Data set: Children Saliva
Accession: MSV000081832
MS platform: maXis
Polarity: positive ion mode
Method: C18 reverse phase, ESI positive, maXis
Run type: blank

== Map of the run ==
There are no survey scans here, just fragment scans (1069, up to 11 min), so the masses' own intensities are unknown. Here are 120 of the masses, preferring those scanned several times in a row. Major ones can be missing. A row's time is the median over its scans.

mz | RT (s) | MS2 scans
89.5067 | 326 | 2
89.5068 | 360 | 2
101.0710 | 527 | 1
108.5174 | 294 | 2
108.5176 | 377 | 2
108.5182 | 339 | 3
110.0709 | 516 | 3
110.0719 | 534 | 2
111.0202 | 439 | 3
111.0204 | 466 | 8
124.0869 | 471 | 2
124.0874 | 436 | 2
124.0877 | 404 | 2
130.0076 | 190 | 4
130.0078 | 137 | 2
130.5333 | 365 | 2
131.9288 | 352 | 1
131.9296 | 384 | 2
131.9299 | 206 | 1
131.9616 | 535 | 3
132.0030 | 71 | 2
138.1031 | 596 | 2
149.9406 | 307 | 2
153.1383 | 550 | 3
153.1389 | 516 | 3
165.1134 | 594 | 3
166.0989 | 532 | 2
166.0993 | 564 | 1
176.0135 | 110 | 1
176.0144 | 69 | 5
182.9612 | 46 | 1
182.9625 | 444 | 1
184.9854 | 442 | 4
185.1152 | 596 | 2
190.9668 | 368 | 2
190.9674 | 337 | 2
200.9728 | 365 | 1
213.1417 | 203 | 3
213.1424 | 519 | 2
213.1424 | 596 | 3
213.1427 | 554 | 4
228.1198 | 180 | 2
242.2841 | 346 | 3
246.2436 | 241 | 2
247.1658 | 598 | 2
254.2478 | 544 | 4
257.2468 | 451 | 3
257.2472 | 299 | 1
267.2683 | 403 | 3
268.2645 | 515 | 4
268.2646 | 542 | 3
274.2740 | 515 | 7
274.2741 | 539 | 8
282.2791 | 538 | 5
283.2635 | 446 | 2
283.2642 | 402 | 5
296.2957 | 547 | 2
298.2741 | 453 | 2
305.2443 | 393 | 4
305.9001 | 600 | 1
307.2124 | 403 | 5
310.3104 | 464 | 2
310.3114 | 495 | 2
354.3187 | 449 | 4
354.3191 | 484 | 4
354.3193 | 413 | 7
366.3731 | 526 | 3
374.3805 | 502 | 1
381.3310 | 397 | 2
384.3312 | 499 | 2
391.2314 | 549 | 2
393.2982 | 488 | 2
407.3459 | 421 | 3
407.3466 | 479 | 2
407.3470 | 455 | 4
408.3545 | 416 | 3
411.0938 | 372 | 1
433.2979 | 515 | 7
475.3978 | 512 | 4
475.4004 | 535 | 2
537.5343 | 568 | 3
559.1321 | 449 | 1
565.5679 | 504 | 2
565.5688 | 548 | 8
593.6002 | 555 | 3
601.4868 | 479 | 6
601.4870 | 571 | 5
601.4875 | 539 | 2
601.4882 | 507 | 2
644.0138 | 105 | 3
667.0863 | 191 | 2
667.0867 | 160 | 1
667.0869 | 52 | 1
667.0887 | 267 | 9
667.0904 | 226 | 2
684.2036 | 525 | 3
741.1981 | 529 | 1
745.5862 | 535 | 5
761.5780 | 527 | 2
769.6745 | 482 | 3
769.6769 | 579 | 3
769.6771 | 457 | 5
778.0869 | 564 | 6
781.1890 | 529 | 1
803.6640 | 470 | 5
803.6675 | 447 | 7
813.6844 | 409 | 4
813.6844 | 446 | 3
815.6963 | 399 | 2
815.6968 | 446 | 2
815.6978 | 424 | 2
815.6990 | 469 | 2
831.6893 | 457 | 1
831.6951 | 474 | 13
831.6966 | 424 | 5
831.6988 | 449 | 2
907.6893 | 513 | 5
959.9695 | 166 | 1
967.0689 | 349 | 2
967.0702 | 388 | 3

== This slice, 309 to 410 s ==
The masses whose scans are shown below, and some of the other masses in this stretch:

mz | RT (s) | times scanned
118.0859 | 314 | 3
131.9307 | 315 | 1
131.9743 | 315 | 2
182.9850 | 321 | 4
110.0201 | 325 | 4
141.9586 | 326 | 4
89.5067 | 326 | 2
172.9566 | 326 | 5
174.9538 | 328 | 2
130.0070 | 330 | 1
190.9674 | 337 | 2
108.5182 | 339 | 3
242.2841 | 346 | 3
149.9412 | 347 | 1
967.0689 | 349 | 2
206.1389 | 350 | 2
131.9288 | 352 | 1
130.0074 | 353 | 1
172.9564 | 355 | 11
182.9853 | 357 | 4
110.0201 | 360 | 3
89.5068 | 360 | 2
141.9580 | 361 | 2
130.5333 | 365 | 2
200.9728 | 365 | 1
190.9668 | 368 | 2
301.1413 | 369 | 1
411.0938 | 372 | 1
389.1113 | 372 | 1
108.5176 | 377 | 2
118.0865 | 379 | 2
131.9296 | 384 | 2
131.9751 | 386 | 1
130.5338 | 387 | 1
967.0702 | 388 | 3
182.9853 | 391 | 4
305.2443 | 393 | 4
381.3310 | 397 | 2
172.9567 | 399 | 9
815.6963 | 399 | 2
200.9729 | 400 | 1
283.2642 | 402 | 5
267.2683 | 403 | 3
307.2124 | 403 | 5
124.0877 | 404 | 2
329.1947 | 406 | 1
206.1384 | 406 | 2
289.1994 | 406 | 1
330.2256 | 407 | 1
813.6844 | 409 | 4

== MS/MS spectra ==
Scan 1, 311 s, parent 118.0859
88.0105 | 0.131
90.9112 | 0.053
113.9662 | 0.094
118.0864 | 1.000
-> Ion formula probably C5H12NO2+. This scan alone may not settle the call.

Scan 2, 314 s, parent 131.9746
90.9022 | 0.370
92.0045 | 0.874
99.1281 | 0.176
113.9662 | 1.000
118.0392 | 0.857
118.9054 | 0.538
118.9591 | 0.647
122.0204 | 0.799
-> Reads as inorganic or metal-containing ion. This scan alone may not settle the call. (p = 0.54)

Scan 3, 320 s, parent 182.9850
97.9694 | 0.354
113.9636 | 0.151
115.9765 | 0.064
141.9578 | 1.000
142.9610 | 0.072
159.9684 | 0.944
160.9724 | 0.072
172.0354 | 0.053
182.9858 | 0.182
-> Reads as inorganic or metal-containing ion. (p = 0.80)

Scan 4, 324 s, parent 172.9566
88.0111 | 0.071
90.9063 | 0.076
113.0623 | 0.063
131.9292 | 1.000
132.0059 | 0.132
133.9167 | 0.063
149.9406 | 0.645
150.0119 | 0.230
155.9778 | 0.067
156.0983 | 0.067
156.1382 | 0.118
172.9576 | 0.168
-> Reads as inorganic or metal-containing ion. (p = 0.80)

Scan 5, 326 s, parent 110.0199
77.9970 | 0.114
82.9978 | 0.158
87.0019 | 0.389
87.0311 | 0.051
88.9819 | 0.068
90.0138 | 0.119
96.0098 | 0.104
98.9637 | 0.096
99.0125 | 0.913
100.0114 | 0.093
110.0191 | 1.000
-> Reads as inorganic or metal-containing ion. This scan alone may not settle the call. (p = 0.79)

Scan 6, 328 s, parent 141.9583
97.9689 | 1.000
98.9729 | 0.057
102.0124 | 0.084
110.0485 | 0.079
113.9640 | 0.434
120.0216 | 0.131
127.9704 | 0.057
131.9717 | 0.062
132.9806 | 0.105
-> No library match. No confident formula. Losses from the precursor: CO to 113.9640, CO2 to 97.9689.

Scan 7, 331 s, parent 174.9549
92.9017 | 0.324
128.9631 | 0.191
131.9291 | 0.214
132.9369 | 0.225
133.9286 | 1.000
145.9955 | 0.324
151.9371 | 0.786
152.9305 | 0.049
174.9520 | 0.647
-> Reads as inorganic or metal-containing ion. (p = 0.80)

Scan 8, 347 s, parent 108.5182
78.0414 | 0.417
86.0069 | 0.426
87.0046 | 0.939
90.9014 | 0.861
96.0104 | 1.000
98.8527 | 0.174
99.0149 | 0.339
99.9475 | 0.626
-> Reads as inorganic or metal-containing ion. This scan alone may not settle the call. (p = 0.74)

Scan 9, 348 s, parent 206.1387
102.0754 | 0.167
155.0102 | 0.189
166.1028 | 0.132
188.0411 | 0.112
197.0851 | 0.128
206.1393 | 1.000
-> Ion formula probably C9H20NO4+. This scan alone may not settle the call.

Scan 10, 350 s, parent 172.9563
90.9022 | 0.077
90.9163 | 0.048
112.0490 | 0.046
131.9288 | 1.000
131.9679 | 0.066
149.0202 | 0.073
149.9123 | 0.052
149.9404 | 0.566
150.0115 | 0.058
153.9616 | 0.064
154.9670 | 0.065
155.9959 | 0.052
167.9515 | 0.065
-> Reads as inorganic or metal-containing ion. (p = 0.80)

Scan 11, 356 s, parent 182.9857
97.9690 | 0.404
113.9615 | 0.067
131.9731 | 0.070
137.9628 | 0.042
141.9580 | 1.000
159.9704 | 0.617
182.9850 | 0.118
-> Reads as inorganic or metal-containing ion. (p = 0.80)

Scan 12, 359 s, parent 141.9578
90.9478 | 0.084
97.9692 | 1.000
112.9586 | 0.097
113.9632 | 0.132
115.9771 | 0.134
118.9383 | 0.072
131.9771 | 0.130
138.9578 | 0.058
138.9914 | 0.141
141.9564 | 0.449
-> Reads as inorganic or metal-containing ion. (p = 0.80)

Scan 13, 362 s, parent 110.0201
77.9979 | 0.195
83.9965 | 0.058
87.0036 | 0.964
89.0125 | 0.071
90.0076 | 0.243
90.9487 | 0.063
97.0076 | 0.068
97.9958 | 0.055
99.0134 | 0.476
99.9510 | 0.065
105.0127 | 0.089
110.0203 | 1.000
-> Reads as inorganic or metal-containing ion. This scan alone may not settle the call. (p = 0.79)

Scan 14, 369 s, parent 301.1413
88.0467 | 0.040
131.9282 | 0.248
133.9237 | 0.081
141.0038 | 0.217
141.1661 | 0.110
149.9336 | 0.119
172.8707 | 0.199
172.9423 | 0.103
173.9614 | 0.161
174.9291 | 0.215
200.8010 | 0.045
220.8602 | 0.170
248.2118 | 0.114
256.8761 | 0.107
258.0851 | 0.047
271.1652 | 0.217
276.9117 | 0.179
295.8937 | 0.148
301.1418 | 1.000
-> The ion is C16H22NaO4+. Another ion of the same compound would help confirm this. Some main peaks are unassigned, so the spectrum may be mixed.

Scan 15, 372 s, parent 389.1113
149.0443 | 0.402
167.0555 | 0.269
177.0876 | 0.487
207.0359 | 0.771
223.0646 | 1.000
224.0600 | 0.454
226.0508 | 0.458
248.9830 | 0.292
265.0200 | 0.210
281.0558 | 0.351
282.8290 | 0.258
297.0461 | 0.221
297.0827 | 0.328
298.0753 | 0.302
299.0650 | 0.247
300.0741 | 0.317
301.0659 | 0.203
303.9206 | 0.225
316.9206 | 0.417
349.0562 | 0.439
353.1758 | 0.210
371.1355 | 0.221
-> Reads as siloxane background ion. (p = 0.80)

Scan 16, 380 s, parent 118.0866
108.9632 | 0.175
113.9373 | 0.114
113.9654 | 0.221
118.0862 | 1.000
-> Ion formula probably C5H12NO2+.

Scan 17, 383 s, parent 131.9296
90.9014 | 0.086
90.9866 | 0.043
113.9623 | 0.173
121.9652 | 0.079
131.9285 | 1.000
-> Reads as inorganic or metal-containing ion. (p = 0.80)

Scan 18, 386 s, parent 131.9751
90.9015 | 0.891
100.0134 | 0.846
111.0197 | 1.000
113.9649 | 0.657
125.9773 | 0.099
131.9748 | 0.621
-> Reads as inorganic or metal-containing ion. This scan alone may not settle the call. (p = 0.59)

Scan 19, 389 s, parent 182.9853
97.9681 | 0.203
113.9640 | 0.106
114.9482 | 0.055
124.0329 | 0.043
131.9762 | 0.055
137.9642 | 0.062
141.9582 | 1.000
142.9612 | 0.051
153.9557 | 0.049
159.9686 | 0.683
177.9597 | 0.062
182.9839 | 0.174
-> Reads as inorganic or metal-containing ion. (p = 0.80)

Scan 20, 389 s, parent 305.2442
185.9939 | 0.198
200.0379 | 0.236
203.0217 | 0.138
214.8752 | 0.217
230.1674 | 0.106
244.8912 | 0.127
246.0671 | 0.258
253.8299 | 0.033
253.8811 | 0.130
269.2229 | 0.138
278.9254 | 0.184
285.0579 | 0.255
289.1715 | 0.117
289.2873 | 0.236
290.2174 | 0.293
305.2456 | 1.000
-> The ion is C18H34NaO2+. Another ion of the same compound would help confirm this. Some main peaks are unassigned, so the spectrum may be mixed.

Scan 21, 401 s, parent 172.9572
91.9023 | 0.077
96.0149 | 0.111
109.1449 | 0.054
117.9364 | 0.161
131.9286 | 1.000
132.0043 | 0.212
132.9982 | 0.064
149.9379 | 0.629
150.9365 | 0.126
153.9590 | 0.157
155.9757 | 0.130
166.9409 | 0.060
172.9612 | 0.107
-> Reads as inorganic or metal-containing ion. This scan alone may not settle the call. (p = 0.78)

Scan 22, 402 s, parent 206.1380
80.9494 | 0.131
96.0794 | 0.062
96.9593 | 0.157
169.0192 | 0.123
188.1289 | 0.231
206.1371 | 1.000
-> The ion is C9H20NO4+. This scan alone may not settle the call.

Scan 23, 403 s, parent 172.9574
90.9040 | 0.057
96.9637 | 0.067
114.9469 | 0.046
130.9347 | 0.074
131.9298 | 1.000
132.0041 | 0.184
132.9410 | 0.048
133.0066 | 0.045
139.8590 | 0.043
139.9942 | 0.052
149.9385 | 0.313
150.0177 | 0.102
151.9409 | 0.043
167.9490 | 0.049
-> Reads as inorganic or metal-containing ion. (p = 0.80)

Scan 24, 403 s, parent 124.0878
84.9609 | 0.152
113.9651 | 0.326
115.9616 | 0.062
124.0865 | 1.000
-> Ion formula probably C6H10N3+. This scan alone may not settle the call.

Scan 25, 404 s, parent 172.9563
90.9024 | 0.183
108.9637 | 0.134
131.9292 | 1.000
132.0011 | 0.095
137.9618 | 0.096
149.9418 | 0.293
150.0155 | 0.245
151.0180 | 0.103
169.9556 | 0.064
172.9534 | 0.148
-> Reads as inorganic or metal-containing ion. (p = 0.80)

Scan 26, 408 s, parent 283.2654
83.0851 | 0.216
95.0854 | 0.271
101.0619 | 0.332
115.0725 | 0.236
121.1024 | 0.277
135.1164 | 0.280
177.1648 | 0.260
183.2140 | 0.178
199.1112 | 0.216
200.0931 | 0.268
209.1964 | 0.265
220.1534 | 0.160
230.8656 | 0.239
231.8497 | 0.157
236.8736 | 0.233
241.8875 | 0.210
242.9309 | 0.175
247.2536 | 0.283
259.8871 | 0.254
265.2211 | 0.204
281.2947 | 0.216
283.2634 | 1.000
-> Ion formula probably C18H35O2+. This scan alone may not settle the call. Some main peaks are unassigned, so the spectrum may be mixed.

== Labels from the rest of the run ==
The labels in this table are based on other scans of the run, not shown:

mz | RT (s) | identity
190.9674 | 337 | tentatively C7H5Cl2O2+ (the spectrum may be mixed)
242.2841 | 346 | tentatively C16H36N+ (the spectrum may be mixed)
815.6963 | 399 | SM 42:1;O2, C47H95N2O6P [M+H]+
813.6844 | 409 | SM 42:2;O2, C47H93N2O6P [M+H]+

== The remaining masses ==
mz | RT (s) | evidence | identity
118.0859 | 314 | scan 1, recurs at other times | tentatively C5H12NO2+ (perhaps background, or a peak's tail)
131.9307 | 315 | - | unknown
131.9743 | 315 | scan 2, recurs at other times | probably an inorganic or metal-containing ion (perhaps background, or a peak's tail)
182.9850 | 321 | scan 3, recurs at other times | probably an inorganic or metal-containing ion (perhaps background, or a peak's tail)
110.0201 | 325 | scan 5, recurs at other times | probably an inorganic or metal-containing ion (perhaps background, or a peak's tail)
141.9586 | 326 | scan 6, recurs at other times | unknown (perhaps background, or a peak's tail)
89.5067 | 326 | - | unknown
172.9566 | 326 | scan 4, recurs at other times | probably an inorganic or metal-containing ion (perhaps background, or a peak's tail)
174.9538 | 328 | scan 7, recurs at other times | probably an inorganic or metal-containing ion (perhaps background, or a peak's tail)
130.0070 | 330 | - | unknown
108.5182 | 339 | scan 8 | probably an inorganic or metal-containing ion
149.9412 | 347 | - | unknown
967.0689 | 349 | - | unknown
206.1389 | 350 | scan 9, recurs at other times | tentatively C9H20NO4+ (perhaps background, or a peak's tail)
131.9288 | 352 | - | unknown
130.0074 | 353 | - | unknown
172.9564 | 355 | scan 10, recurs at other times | probably an inorganic or metal-containing ion (perhaps background, or a peak's tail)
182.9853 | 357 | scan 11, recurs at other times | probably an inorganic or metal-containing ion (perhaps background, or a peak's tail)
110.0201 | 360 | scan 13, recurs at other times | probably an inorganic or metal-containing ion (perhaps background, or a peak's tail)
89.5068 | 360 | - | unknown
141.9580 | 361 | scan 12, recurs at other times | probably an inorganic or metal-containing ion (perhaps background, or a peak's tail)
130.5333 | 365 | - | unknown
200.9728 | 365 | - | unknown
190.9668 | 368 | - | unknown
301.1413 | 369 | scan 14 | probably C16H22NaO4+ (the spectrum may be mixed)
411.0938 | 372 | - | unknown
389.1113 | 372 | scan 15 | probably a siloxane background ion
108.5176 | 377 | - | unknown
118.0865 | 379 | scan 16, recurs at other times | tentatively C5H12NO2+ (perhaps background, or a peak's tail)
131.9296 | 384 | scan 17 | probably an inorganic or metal-containing ion
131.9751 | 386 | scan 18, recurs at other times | probably an inorganic or metal-containing ion (perhaps background, or a peak's tail)
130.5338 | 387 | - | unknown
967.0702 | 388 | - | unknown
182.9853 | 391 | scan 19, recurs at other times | probably an inorganic or metal-containing ion (perhaps background, or a peak's tail)
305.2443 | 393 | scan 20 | probably C18H34NaO2+ (the spectrum may be mixed)
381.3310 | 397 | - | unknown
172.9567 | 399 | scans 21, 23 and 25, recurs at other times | probably an inorganic or metal-containing ion (perhaps background, or a peak's tail)
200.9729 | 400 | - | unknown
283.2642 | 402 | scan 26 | tentatively C18H35O2+ (the spectrum may be mixed)
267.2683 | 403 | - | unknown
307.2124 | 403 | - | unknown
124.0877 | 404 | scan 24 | tentatively C6H10N3+
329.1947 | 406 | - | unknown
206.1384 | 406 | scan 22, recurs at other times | probably C9H20NO4+ (perhaps background, or a peak's tail)
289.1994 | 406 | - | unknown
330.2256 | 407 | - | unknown